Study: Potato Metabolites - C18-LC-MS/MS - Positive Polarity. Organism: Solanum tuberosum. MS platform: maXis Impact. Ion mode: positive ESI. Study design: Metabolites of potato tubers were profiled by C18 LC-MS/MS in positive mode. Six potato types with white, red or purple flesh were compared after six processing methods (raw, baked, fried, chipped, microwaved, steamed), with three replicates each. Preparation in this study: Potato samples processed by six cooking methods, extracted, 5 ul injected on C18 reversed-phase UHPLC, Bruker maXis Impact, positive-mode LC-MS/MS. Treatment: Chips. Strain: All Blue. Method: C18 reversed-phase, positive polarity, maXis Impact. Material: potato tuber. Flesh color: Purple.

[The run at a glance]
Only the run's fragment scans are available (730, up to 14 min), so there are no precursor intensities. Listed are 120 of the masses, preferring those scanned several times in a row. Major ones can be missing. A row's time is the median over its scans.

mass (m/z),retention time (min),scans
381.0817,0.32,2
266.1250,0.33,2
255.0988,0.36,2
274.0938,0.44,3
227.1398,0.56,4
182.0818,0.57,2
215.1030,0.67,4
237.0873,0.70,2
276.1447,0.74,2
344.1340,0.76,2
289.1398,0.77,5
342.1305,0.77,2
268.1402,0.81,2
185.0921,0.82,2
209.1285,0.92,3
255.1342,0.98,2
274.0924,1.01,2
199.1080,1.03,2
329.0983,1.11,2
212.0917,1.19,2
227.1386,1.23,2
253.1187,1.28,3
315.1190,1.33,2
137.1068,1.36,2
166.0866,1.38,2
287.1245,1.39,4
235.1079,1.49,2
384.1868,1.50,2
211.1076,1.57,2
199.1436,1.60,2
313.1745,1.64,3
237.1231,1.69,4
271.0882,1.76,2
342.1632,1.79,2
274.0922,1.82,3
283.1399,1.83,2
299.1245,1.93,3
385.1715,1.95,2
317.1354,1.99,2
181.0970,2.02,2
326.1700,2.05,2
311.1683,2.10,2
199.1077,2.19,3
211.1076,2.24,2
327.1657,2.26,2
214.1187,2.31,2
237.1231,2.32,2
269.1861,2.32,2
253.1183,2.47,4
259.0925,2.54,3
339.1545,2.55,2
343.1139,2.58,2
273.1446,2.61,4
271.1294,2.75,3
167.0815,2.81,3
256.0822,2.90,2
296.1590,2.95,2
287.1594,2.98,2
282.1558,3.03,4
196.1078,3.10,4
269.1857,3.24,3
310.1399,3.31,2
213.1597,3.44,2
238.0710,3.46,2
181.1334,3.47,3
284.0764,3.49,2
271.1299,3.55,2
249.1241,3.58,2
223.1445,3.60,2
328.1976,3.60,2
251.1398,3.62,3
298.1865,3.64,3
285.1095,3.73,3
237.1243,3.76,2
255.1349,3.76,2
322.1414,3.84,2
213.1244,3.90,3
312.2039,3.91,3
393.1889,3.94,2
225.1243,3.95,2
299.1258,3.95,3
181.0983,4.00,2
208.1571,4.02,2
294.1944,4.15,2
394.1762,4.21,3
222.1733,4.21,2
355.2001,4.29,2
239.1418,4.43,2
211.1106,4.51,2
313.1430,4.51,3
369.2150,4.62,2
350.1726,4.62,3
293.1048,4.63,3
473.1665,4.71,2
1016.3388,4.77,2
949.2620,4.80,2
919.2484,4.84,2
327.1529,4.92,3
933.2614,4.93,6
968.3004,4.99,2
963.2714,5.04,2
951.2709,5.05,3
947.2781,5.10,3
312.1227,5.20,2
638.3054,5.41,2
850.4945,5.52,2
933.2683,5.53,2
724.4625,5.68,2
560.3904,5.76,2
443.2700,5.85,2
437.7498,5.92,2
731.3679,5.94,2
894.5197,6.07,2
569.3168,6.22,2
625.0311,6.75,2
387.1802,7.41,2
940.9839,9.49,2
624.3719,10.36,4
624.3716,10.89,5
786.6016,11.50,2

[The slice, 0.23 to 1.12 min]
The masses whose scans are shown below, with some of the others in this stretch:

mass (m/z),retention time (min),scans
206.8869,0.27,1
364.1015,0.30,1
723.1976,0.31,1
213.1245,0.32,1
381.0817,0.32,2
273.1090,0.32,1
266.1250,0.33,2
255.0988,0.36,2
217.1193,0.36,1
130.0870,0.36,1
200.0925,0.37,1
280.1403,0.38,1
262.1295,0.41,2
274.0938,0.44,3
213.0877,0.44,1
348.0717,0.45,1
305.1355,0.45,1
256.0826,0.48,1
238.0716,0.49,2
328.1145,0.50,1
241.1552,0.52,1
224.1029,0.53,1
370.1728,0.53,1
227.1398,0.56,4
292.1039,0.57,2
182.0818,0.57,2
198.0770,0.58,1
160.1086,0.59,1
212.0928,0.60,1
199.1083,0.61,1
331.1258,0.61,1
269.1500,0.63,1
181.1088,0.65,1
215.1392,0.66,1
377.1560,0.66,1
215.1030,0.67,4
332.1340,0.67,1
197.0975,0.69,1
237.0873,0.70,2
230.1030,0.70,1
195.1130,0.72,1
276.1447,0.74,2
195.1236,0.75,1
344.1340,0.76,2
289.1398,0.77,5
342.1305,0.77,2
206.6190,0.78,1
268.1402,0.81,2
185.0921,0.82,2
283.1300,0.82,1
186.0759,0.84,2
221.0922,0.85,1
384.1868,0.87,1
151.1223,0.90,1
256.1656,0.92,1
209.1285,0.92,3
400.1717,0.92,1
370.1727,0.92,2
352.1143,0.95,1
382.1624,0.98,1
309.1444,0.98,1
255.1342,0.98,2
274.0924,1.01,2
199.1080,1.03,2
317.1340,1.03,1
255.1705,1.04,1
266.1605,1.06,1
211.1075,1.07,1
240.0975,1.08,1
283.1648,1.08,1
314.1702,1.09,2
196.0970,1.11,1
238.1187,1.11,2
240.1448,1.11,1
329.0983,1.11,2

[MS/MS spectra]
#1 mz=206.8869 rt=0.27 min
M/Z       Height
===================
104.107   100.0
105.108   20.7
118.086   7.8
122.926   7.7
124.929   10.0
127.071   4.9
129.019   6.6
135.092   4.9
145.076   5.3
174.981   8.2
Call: Unknown.

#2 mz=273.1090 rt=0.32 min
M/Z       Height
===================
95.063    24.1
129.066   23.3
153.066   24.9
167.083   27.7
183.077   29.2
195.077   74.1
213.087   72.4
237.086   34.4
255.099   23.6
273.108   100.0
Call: Ion formula probably C11H17N2O6+. (p = 0.57).
Peak formulas, by exact mass: m/z 129.066 C5H9N2O2+ | m/z 153.066 C7H9N2O2+ | m/z 167.083 C8H11N2O2+ | m/z 183.077 C8H11N2O3+ (C3H6O3 lost) | m/z 195.077 C9H11N2O3+ (C2H6O3 lost) | m/z 213.087 C9H13N2O4+ (C2H4O2 lost) | m/z 237.086 C11H13N2O4+ (2 H2O lost) | m/z 255.099 C11H15N2O5+ (H2O lost) | m/z 273.108 C11H17N2O6+ precursor
Structure candidates for C11H16N2O6 [M+H]+, most likely first: Cn1cc(C2OC(CO)C(O)C2O)c(=O)n(C)c1=O (38%) | COc1ncc(C2OC(CO)C(O)C2O)c(OC)n1 (4%) | other (58%)

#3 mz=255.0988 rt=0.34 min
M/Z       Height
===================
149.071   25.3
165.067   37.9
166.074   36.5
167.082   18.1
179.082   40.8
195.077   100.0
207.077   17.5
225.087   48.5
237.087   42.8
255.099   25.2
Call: Composition C11H15N2O5+; not identified further. (p = 0.91).
Peak formulas, by exact mass: m/z 149.071 C8H9N2O+ | m/z 165.067 C8H9N2O2+ (C3H6O3 lost) | m/z 166.074 C8H10N2O2+• | m/z 167.082 C8H11N2O2+ (C3H4O3 lost) | m/z 179.082 C9H11N2O2+ (C2H4O3 lost) | m/z 195.077 C9H11N2O3+ (C2H4O2 lost) | m/z 207.077 C10H11N2O3+ (CH4O2 lost) | m/z 225.087 C10H13N2O4+ (CH2O lost) | m/z 237.087 C11H13N2O4+ (H2O lost) | m/z 255.099 C11H15N2O5+ precursor

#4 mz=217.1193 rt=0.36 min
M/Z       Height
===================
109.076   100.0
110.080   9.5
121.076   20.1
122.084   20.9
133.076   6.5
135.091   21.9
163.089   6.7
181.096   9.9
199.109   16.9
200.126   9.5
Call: Ion C9H17N2O4+, likely [M+H]+ of C9H16N2O4; structure open. (p = 0.98). Class: Azoles.
Peak formulas, by exact mass: m/z 109.076 C6H9N2+ | m/z 121.076 C7H9N2+ | m/z 122.084 C7H10N2+• | m/z 133.076 C8H9N2+ | m/z 135.091 C8H11N2+ | m/z 181.096 C9H13N2O2+ (2 H2O lost) | m/z 199.109 C9H15N2O3+ (H2O lost)

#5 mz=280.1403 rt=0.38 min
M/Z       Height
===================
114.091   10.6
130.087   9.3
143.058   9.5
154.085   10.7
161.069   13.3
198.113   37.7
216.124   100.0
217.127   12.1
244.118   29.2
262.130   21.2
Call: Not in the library, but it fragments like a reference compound (CC(C)(C)C(N)C(=O)OCC(=O)C(O)C(O)C(O)CO) offset by -14.0157 = -CH2. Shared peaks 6, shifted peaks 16. That gives C11H21NO7 ([M+H]+). The formula is firmer than the structure.
Peak formulas, by exact mass: m/z 114.091 C6H12NO+ | m/z 130.087 C6H12NO2+ | m/z 154.085 C8H12NO2+ | m/z 198.113 C10H16NO3+ | m/z 216.124 C10H18NO4+ (CH2O2 + H2O lost) | m/z 244.118 C11H18NO5+ (2 H2O lost) | m/z 262.130 C11H20NO6+ (H2O lost)

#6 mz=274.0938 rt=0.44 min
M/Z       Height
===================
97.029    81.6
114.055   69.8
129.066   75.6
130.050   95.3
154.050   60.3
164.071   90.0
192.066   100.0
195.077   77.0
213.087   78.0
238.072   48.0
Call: Ion C11H16NO7+, likely [M+H]+ of C11H15NO7; structure open. (p = 0.71).
Peak formulas, by exact mass: m/z 97.029 C5H5O2+ | m/z 114.055 C5H8NO2+ | m/z 130.050 C5H8NO3+ | m/z 154.050 C7H8NO3+ | m/z 164.071 C9H10NO2+ | m/z 192.066 C10H10NO3+ | m/z 238.072 C11H12NO5+ (2 H2O lost)
Structure candidates for C11H17NO8 [M+H-H2O]+, most likely first: O=C(O)C1CCC(=O)N1CC1(O)OCC(O)C(O)C1O (8%) | N-Fructosyl pyroglutamate, O=C(O)C1CCC(=O)N1CC1(O)OC(CO)C(O)C1O (7%) | other (85%)

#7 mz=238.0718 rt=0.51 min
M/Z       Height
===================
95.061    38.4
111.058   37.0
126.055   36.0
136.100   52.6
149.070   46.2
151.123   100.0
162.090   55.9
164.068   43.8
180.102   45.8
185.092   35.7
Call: Fragments with one fitting formula: 95.061 C5H7N2+.

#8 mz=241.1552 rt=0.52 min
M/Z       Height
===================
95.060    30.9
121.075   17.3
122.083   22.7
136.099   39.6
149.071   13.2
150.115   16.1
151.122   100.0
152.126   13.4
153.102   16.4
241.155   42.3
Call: Ion C12H21N2O3+, likely [M+H]+ of C12H20N2O3; structure open. (p = 0.90).
Peak formulas, by exact mass: m/z 95.060 C5H7N2+ | m/z 121.075 C7H9N2+ | m/z 122.083 C7H10N2+• | m/z 136.099 C8H12N2+• | m/z 150.115 C9H14N2+• | m/z 151.122 C9H15N2+ (C3H6O3 lost) | m/z 153.102 C8H13N2O+ (C4H8O2 lost) | m/z 241.155 C12H21N2O3+ precursor

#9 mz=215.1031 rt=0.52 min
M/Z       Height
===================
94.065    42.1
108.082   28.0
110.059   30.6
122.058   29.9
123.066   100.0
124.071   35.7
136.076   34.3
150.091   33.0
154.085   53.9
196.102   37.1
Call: Ion formula probably C9H15N2O4+.

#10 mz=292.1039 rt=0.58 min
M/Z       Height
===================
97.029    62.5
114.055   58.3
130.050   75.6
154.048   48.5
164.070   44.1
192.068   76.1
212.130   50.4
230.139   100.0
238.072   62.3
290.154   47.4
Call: Ion formula probably C11H18NO8+. A better scan would help confirm this.

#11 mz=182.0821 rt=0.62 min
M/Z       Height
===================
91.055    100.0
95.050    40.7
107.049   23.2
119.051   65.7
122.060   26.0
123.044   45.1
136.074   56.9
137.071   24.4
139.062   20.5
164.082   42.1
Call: Ion formula probably C9H12NO3+. A better scan would help confirm this.

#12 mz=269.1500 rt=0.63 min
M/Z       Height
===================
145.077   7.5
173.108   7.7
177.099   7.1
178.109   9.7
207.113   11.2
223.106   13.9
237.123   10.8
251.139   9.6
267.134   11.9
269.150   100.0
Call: Ion C13H21N2O4+, likely [M+H]+ of C13H20N2O4; structure open. (p = 0.86).
Peak formulas, by exact mass: m/z 145.077 C9H9N2+ | m/z 173.108 C11H13N2+ | m/z 178.109 C10H14N2O+• | m/z 207.113 C11H15N2O2+ (C2H6O2 lost) | m/z 223.106 C11H15N2O3+ (C2H6O lost) | m/z 237.123 C12H17N2O3+ (CH4O lost) | m/z 251.139 C13H19N2O3+ (H2O lost) | m/z 269.150 C13H21N2O4+ precursor

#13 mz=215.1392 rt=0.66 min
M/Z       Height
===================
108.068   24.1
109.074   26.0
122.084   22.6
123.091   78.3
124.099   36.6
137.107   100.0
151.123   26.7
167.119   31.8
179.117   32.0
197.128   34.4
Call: Ion C10H19N2O3+, likely [M+H]+ of C10H18N2O3; structure open. (p = 0.97).
Peak formulas, by exact mass: m/z 108.068 C6H8N2+• | m/z 122.084 C7H10N2+• | m/z 123.091 C7H11N2+ (C3H8O3 lost) | m/z 137.107 C8H13N2+ (C2H6O3 lost) | m/z 151.123 C9H15N2+ (CH2O2 + H2O lost) | m/z 167.119 C9H15N2O+ (CH4O2 lost) | m/z 179.117 C10H15N2O+ (2 H2O lost) | m/z 197.128 C10H17N2O2+ (H2O lost)

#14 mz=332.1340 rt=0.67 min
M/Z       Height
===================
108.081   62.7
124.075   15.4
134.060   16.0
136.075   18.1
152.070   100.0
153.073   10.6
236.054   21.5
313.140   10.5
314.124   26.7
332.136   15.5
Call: Ion C14H22NO8+, likely [M+H]+ of C14H21NO8; structure open. (p = 0.98).
Peak formulas, by exact mass: m/z 108.081 C7H10N+ | m/z 124.075 C7H10NO+ | m/z 134.060 C8H8NO+ | m/z 136.075 C8H10NO+ | m/z 152.070 C8H10NO2+ | m/z 236.054 C11H10NO5+ | m/z 314.124 C14H20NO7+ (H2O lost) | m/z 332.136 C14H22NO8+ precursor
Structure candidates for C14H21NO8 [M+H]+, most likely first: Cc1ncc(COCC2OC(O)C(O)C(O)C2O)c(CO)c1O (7%) | Pyridoxine + O-Hex, Cc1ncc(COC2OC(CO)C(O)C(O)C2O)c(CO)c1O (4%) | other (89%)

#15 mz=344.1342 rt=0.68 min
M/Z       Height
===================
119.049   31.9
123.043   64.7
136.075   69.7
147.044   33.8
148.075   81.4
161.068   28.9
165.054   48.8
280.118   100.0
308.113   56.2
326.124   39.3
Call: [M+H]+ of C15H21NO8; probably N-Fructosyl tyrosine, O=C(O)C(Cc1ccc(O)cc1)NCC1(O)OC(CO)C(O)C1O or a near isomer. (p = 0.80).
Peak formulas, by exact mass: m/z 119.049 C8H7O+ | m/z 123.043 C7H7O2+ | m/z 136.075 C8H10NO+ | m/z 147.044 C9H7O2+ | m/z 148.075 C9H10NO+ | m/z 165.054 C9H9O3+ | m/z 280.118 C14H18NO5+ (CH2O2 + H2O lost) | m/z 308.113 C15H18NO6+ (2 H2O lost) | m/z 326.124 C15H20NO7+ (H2O lost)
Structure candidates for C15H21NO8 [M+H]+, most likely first: N-(1-deoxy-fructopyranos-1-yl)-tyrosine betaine, O=C(O)C(Cc1ccc(O)cc1)NCC1(O)OCC(O)C(O)C1O (16%) | N-Fructosyl tyrosine, O=C(O)C(Cc1ccc(O)cc1)NCC1(O)OC(CO)C(O)C1O (16%) | O=C(O)C(Cc1ccc(O)cc1)NCC(=O)C(O)C(O)C(O)CO (4%) | other (64%)

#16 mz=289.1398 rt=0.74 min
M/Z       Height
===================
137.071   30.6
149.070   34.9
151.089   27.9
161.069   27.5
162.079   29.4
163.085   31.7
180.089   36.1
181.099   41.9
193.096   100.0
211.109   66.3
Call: [M+H]+ of C12H20N2O6; a weak lead is 1-[5-(3,4-dihydroxybutyl)pyrazin-2-yl]butane-1,2,3,4-tetrol, OCC(O)CCc1cnc(C(O)C(O)C(O)CO)cn1 or something close to it. (p = 0.51).
Peak formulas, by exact mass: m/z 137.071 C7H9N2O+ | m/z 149.070 C8H9N2O+ | m/z 162.079 C9H10N2O+• | m/z 180.089 C9H12N2O2+• | m/z 193.096 C10H13N2O2+ | m/z 211.109 C10H15N2O3+ (C2H6O3 lost)

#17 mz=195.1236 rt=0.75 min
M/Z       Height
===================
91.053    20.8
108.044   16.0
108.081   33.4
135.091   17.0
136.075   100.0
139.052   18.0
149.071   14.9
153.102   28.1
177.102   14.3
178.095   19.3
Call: Candidate ion formulas, none certain: C9H15N4O+, score 0.86. If C9H15N4O+: assigned ions: 153.102 C8H13N2O+, 149.071 C8H9N2O+, 136.075 C8H10NO+, 135.091 C8H11N2+, 108.081 C7H10N+, 108.044 C6H6NO+, 91.053 C7H7+.

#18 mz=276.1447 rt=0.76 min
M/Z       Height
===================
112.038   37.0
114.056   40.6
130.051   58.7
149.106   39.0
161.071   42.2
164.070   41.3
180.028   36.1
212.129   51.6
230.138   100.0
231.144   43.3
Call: Ion formula probably C12H22NO6+.

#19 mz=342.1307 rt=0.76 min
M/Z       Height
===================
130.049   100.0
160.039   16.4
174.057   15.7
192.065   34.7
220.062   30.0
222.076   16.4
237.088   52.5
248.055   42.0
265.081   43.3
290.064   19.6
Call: Ion C14H20N3O7+, likely [M+NH4]+ of C14H16N2O7; structure open. (p = 0.87).
Peak formulas, by exact mass: m/z 130.049 C5H8NO3+ | m/z 160.039 C9H6NO2+ | m/z 192.065 C10H10NO3+ | m/z 220.062 C11H10NO4+ | m/z 222.076 C11H12NO4+ | m/z 237.088 C11H13N2O4+ | m/z 248.055 C12H10NO5+ | m/z 265.081 C12H13N2O5+ (C2H7NO2 lost)

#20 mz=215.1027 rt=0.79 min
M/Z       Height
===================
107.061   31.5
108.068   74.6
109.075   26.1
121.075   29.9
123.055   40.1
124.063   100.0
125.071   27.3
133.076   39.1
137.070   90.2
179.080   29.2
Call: Ion C9H15N2O4+, likely [M+H]+ of C9H14N2O4; structure open. (p = 0.98).
Peak formulas, by exact mass: m/z 107.061 C6H7N2+ | m/z 108.068 C6H8N2+• | m/z 109.075 C6H9N2+ | m/z 121.075 C7H9N2+ (C2H6O4 lost) | m/z 123.055 C6H7N2O+ (C3H8O3 lost) | m/z 124.063 C6H8N2O+• | m/z 125.071 C6H9N2O+ (C3H6O3 lost) | m/z 133.076 C8H9N2+ | m/z 137.070 C7H9N2O+ (C2H6O3 lost)
Structure candidates for C9H14N2O4 [M+H]+, most likely first: 1-(6-methylpyrazin-2-yl)butane-1,2,3,4-tetrol, Cc1cncc(C(O)C(O)C(O)CO)n1 (21%) | 1-(5-methylpyrazin-2-yl)butane-1,2,3,4-tetrol, Cc1cnc(C(O)C(O)C(O)CO)cn1 (11%) | other (68%)

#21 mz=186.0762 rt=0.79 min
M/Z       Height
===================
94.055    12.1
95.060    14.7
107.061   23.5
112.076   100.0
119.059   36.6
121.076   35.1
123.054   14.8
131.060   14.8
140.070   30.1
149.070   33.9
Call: Ion C8H12NO4+, likely [M+H]+ of C8H11NO4; structure open. Much of the strong signal is not assigned to this ion.

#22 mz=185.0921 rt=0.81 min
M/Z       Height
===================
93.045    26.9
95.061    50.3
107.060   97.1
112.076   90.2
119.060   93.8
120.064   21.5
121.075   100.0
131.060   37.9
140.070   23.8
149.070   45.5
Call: Ion C8H13N2O3+, likely [M+H]+ of C8H12N2O3; structure open. (p = 0.98).
Peak formulas, by exact mass: m/z 93.045 C5H5N2+ (C3H8O3 lost) | m/z 95.061 C5H7N2+ (C3H6O3 lost) | m/z 107.060 C6H7N2+ (C2H6O3 lost) | m/z 112.076 C6H10NO+ (C2H3NO2 lost) | m/z 119.060 C7H7N2+ | m/z 121.075 C7H9N2+ (CH2O2 + H2O lost) | m/z 131.060 C8H7N2+ (3 H2O lost) | m/z 140.070 C7H10NO2+ (CH3NO lost) | m/z 149.070 C8H9N2O+ (2 H2O lost)
Structure candidates for C8H12N2O3 [M+H]+, most likely first: 4-pyrazin-2-ylbutane-1,2,3-triol, OCC(O)C(O)Cc1cnccn1 (49%) | 3-[3-(hydroxymethyl)pyrazin-2-yl]propane-1,2-diol, OCc1nccnc1CC(O)CO (4%) | other (47%)

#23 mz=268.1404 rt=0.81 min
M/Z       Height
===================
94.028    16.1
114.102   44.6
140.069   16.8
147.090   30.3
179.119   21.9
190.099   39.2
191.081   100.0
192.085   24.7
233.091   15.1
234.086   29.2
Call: Ion C11H18N5O3+, likely [M+H]+ of C11H17N5O3; structure open. A better scan would help confirm this. (p = 0.70).
Peak formulas, by exact mass: m/z 94.028 C5H4NO+ | m/z 114.102 C5H12N3+ | m/z 140.069 C5H8N4O+• | m/z 179.119 C10H15N2O+ (CH3N3O2 lost) | m/z 190.099 C10H12N3O+ (CH6N2O2 lost) | m/z 191.081 C10H11N2O2+ (CH7N3O lost)

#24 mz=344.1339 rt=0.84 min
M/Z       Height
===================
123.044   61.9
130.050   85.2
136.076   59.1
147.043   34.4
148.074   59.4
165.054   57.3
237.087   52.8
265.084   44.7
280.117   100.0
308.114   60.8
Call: Ion C15H22NO8+, likely [M+H]+ of C15H21NO8; structure open. (p = 0.98).
Peak formulas, by exact mass: m/z 123.044 C7H7O2+ | m/z 130.050 C5H8NO3+ | m/z 136.076 C8H10NO+ | m/z 165.054 C9H9O3+ | m/z 280.117 C14H18NO5+ (CH2O2 + H2O lost) | m/z 308.114 C15H18NO6+ (2 H2O lost)

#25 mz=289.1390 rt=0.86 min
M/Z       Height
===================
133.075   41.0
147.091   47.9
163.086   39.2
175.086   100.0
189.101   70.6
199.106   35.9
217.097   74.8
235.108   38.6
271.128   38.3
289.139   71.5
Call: Ion C12H21N2O6+, likely [M+H]+ of C12H20N2O6; structure open. (p = 1.00). Class: Diazines.
Peak formulas, by exact mass: m/z 133.075 C8H9N2+ | m/z 147.091 C9H11N2+ | m/z 163.086 C9H11N2O+ | m/z 175.086 C10H11N2O+ | m/z 189.101 C11H13N2O+ | m/z 217.097 C12H13N2O2+ | m/z 235.108 C12H15N2O3+ (3 H2O lost) | m/z 271.128 C12H19N2O5+ (H2O lost) | m/z 289.139 C12H21N2O6+ precursor
Structure candidates for C12H20N2O6 [M+H]+, most likely first: 4-[6-(2,3,4-trihydroxybutyl)pyrazin-2-yl]butane-1,2,3-triol, OCC(O)C(O)Cc1cncc(CC(O)C(O)CO)n1 (9%) | 4-[5-(2,3,4-trihydroxybutyl)pyrazin-2-yl]butane-1,2,3-triol, OCC(O)C(O)Cc1cnc(CC(O)C(O)CO)cn1 (in silico) (6%) | other (85%)

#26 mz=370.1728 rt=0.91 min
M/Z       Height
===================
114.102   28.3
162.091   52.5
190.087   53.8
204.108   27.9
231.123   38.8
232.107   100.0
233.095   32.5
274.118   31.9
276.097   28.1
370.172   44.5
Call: Candidate ion formulas, none certain: C18H25N3NaO4+, score 0.09.

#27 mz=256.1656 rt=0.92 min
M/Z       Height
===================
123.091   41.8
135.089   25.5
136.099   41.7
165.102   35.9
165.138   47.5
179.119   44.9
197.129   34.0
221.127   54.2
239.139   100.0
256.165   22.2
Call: Ion formula probably C12H22N3O3+. (p = 0.57).
Peak formulas, by exact mass: m/z 123.091 C7H11N2+ | m/z 136.099 C8H12N2+• | m/z 165.102 C9H13N2O+ (C3H9NO2 lost) | m/z 165.138 C10H17N2+ (C2H5NO3 lost) | m/z 179.119 C10H15N2O+ (C2H7NO2 lost) | m/z 197.129 C10H17N2O2+ (C2H5NO lost) | m/z 221.127 C12H17N2O2+ (H2O + NH3 lost) | m/z 239.139 C12H19N2O3+ (NH3 lost) | m/z 256.165 C12H22N3O3+ precursor

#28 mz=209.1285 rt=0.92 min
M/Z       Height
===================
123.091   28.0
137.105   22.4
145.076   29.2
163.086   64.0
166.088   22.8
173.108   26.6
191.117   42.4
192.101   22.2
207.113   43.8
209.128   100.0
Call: Composition C11H17N2O2+; not identified further.

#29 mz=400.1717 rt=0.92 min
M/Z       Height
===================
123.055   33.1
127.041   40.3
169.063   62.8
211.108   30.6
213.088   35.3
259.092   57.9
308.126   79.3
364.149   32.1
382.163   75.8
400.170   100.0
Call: Neutral losses: H2O to 382.163, 2 H2O to 364.149. Candidate ion formulas, none certain: C17H26N3O8+, score 0.53. The first would be C17H25N3O8 as [M+H]+. If C17H26N3O8+: fragment formulas: 382.163 C17H24N3O7+, 364.149 C17H22N3O6+, 259.092 C10H15N2O6+, 213.088 C9H13N2O4+, 211.108 C10H15N2O3+, 123.055 C6H7N2O+.

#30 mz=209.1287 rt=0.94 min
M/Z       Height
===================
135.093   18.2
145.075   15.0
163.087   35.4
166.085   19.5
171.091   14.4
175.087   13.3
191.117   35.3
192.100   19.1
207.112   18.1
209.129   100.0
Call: Composition C11H17N2O2+; not identified further.

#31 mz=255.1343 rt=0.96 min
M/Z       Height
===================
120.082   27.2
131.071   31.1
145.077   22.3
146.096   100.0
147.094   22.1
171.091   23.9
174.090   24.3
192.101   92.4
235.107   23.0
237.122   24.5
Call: Ion C12H19N2O4+, likely [M+H]+ of C12H18N2O4; structure open. (p = 0.80).
Peak formulas, by exact mass: m/z 120.082 C8H10N+ | m/z 131.071 C6H11O3+ | m/z 145.077 C9H9N2+ | m/z 146.096 C10H12N+ | m/z 171.091 C11H11N2+ | m/z 192.101 C11H14NO2+ (CH5NO2 lost) | m/z 237.122 C12H17N2O3+ (H2O lost)

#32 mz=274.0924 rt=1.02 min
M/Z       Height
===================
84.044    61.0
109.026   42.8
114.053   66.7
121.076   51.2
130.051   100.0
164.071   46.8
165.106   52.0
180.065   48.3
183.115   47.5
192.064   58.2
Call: Ion formula probably C11H16NO7+. A better scan would help confirm this.

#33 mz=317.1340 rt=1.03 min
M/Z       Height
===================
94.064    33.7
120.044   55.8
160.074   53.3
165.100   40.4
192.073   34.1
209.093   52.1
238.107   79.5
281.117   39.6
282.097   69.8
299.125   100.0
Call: Neutral losses: H2O + NH3 to 282.097. Candidate ion formulas, none certain: C13H21N2O7+, score 0.84. The first would be C13H20N2O7 as [M+H]+. If C13H21N2O7+: fragment formulas: 299.125 C13H19N2O6+, 282.097 C13H16NO6+, 238.107 C12H16NO4+, 209.093 C10H13N2O3+, 120.044 C7H6NO+, 94.064 C6H8N+.

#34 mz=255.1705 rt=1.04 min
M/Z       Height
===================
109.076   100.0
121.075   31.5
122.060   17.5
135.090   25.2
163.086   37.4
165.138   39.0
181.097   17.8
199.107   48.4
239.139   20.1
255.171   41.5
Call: Neutral losses: C4H8 to 199.107. Candidate ion formulas, none certain: C13H23N2O3+, score 0.51. The first would be C13H22N2O3 as [M+H]+. If C13H23N2O3+: peaks explained: 239.139 C12H19N2O3+, 199.107 C9H15N2O3+, 181.097 C9H13N2O2+, 165.138 C10H17N2+, 122.060 C7H8NO+, 121.075 C7H9N2+, 109.076 C6H9N2+.

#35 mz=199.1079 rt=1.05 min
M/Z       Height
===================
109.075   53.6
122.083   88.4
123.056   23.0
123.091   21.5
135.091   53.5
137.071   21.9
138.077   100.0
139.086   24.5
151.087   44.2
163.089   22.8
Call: Ion C9H15N2O3+, likely [M+H]+ of C9H14N2O3; structure open. (p = 0.98).
Peak formulas, by exact mass: m/z 109.075 C6H9N2+ (C3H6O3 lost) | m/z 122.083 C7H10N2+• | m/z 123.056 C6H7N2O+ (C3H8O2 lost) | m/z 123.091 C7H11N2+ (C2H4O3 lost) | m/z 135.091 C8H11N2+ (CH2O2 + H2O lost) | m/z 137.071 C7H9N2O+ (C2H6O2 lost) | m/z 139.086 C7H11N2O+ (C2H4O2 lost) | m/z 151.087 C8H11N2O+ (CH4O2 lost)

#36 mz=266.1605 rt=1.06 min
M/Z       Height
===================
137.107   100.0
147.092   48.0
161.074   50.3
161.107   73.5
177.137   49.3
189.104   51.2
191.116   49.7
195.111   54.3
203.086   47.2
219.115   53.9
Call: Fragments with one fitting formula: 161.107 C10H13N2+, 137.107 C8H13N2+.

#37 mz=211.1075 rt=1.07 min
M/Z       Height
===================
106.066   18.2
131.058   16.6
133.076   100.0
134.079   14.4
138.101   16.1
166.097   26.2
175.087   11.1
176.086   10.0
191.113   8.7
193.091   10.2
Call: Ion C10H15N2O3+, likely [M+H]+ of C10H14N2O3; structure open. A better scan would help confirm this. (p = 0.91).
Peak formulas, by exact mass: m/z 106.066 C7H8N+ | m/z 133.076 C8H9N2+ (C2H6O3 lost) | m/z 175.087 C10H11N2O+ (2 H2O lost)

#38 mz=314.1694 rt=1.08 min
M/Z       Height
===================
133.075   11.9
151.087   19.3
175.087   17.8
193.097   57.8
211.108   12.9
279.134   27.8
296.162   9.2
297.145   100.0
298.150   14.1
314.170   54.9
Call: Ion C14H24N3O5+, likely [M+NH4]+ of C14H20N2O5; structure open. (p = 0.82).
Peak formulas, by exact mass: m/z 133.075 C8H9N2+ | m/z 151.087 C8H11N2O+ | m/z 193.097 C10H13N2O2+ | m/z 211.108 C10H15N2O3+ | m/z 279.134 C14H19N2O4+ (H2O + NH3 lost) | m/z 296.162 C14H22N3O4+ (H2O lost) | m/z 297.145 C14H21N2O5+ (NH3 lost) | m/z 314.170 C14H24N3O5+ precursor

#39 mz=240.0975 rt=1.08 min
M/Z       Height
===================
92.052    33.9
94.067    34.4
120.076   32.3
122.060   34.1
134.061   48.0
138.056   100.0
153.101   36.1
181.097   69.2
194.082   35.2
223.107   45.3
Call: Ion formula probably C10H14N3O4+. (p = 0.57).
Peak formulas, by exact mass: m/z 120.076 C3H10N3O2+ | m/z 122.060 C7H8NO+ | m/z 134.061 C8H8NO+ | m/z 138.056 C7H8NO2+ | m/z 153.101 C8H13N2O+ (C2HNO3 lost) | m/z 181.097 C9H13N2O2+ (CHNO2 lost)
Structure candidates for C10H13N3O4 [M+H]+, most likely first: NC(Cn1c2c(c(=O)[nH]c1=O)CCC2)C(=O)O (10%) | other (90%)

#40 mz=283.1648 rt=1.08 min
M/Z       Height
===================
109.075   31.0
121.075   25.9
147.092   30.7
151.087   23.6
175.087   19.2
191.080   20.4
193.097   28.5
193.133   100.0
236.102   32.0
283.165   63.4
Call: Ion formula probably C14H23N2O4+. (p = 0.51).
Peak formulas, by exact mass: m/z 121.075 C7H9N2+ | m/z 147.092 C9H11N2+ | m/z 151.087 C8H11N2O+ | m/z 193.097 C10H13N2O2+ (C4H10O2 lost) | m/z 193.133 C11H17N2O+ (C3H6O3 lost) | m/z 236.102 C13H16O4+• | m/z 283.165 C14H23N2O4+ precursor

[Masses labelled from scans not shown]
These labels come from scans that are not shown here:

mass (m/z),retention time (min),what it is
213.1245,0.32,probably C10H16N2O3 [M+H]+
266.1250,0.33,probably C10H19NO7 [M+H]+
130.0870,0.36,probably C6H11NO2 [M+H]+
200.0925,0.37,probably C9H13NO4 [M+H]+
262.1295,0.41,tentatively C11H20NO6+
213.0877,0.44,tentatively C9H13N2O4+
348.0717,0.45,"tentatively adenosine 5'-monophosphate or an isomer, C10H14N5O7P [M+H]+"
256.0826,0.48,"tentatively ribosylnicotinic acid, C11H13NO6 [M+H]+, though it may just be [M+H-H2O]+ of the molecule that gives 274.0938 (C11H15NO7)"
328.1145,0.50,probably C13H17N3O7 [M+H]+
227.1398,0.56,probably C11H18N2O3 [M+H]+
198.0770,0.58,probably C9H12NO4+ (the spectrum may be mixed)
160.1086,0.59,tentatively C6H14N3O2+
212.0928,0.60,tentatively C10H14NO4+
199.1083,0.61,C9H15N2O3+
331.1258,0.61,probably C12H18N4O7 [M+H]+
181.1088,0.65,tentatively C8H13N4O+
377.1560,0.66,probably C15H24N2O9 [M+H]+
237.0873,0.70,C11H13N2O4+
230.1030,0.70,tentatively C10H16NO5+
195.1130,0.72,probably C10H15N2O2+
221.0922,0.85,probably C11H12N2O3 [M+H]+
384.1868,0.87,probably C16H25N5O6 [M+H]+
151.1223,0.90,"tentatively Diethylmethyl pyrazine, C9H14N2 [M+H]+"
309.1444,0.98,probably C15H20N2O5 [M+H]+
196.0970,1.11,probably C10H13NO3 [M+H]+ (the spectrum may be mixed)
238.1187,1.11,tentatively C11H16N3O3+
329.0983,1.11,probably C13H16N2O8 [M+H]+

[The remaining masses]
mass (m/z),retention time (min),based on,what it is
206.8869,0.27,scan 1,not assigned
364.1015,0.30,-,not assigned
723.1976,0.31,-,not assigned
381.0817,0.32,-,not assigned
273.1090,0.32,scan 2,tentatively C11H17N2O6+
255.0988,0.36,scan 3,C11H15N2O5+
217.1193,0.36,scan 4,probably C9H16N2O4 [M+H]+
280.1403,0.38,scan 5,probably C11H21NO7 [M+H]+
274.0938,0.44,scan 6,probably C11H15NO7 [M+H]+
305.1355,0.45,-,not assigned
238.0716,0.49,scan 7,not assigned
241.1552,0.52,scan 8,probably C12H20N2O3 [M+H]+
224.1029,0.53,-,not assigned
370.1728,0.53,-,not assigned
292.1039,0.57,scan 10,tentatively C11H18NO8+
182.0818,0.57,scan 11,tentatively C9H12NO3+
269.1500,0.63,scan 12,probably C13H20N2O4 [M+H]+
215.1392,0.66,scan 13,probably C10H18N2O3 [M+H]+
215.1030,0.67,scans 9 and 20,probably C9H14N2O4 [M+H]+
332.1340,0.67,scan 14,probably C14H21NO8 [M+H]+
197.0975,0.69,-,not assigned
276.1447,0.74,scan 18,tentatively C12H22NO6+
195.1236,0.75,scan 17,not assigned
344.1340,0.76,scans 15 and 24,"likely N-Fructosyl tyrosine or an isomer, C15H21NO8 [M+H]+"
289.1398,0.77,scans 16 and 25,"tentatively 1-[5-(3,4-dihydroxybutyl)pyrazin-2-yl]butane-1,2,3,4-tetrol or an isomer, C12H20N2O6 [M+H]+"
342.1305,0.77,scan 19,probably C14H16N2O7 [M+NH4]+
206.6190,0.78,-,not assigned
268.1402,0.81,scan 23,probably C11H17N5O3 [M+H]+
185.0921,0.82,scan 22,probably C8H12N2O3 [M+H]+
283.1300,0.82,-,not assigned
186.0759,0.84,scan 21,probably C8H11NO4 [M+H]+ (the spectrum may be mixed)
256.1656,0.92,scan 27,tentatively C12H22N3O3+
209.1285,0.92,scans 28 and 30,probably C11H17N2O2+
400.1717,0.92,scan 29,not assigned
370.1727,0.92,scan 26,not assigned
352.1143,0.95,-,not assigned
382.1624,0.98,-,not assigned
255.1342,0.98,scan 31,probably C12H18N2O4 [M+H]+
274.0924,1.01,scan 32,tentatively C11H16NO7+
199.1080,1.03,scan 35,probably C9H14N2O3 [M+H]+
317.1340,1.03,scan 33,not assigned
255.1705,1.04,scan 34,not assigned
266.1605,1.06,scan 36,not assigned
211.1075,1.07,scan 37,probably C10H14N2O3 [M+H]+
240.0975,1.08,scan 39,tentatively C10H14N3O4+
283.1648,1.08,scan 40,tentatively C14H23N2O4+
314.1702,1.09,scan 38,probably C14H20N2O5 [M+NH4]+
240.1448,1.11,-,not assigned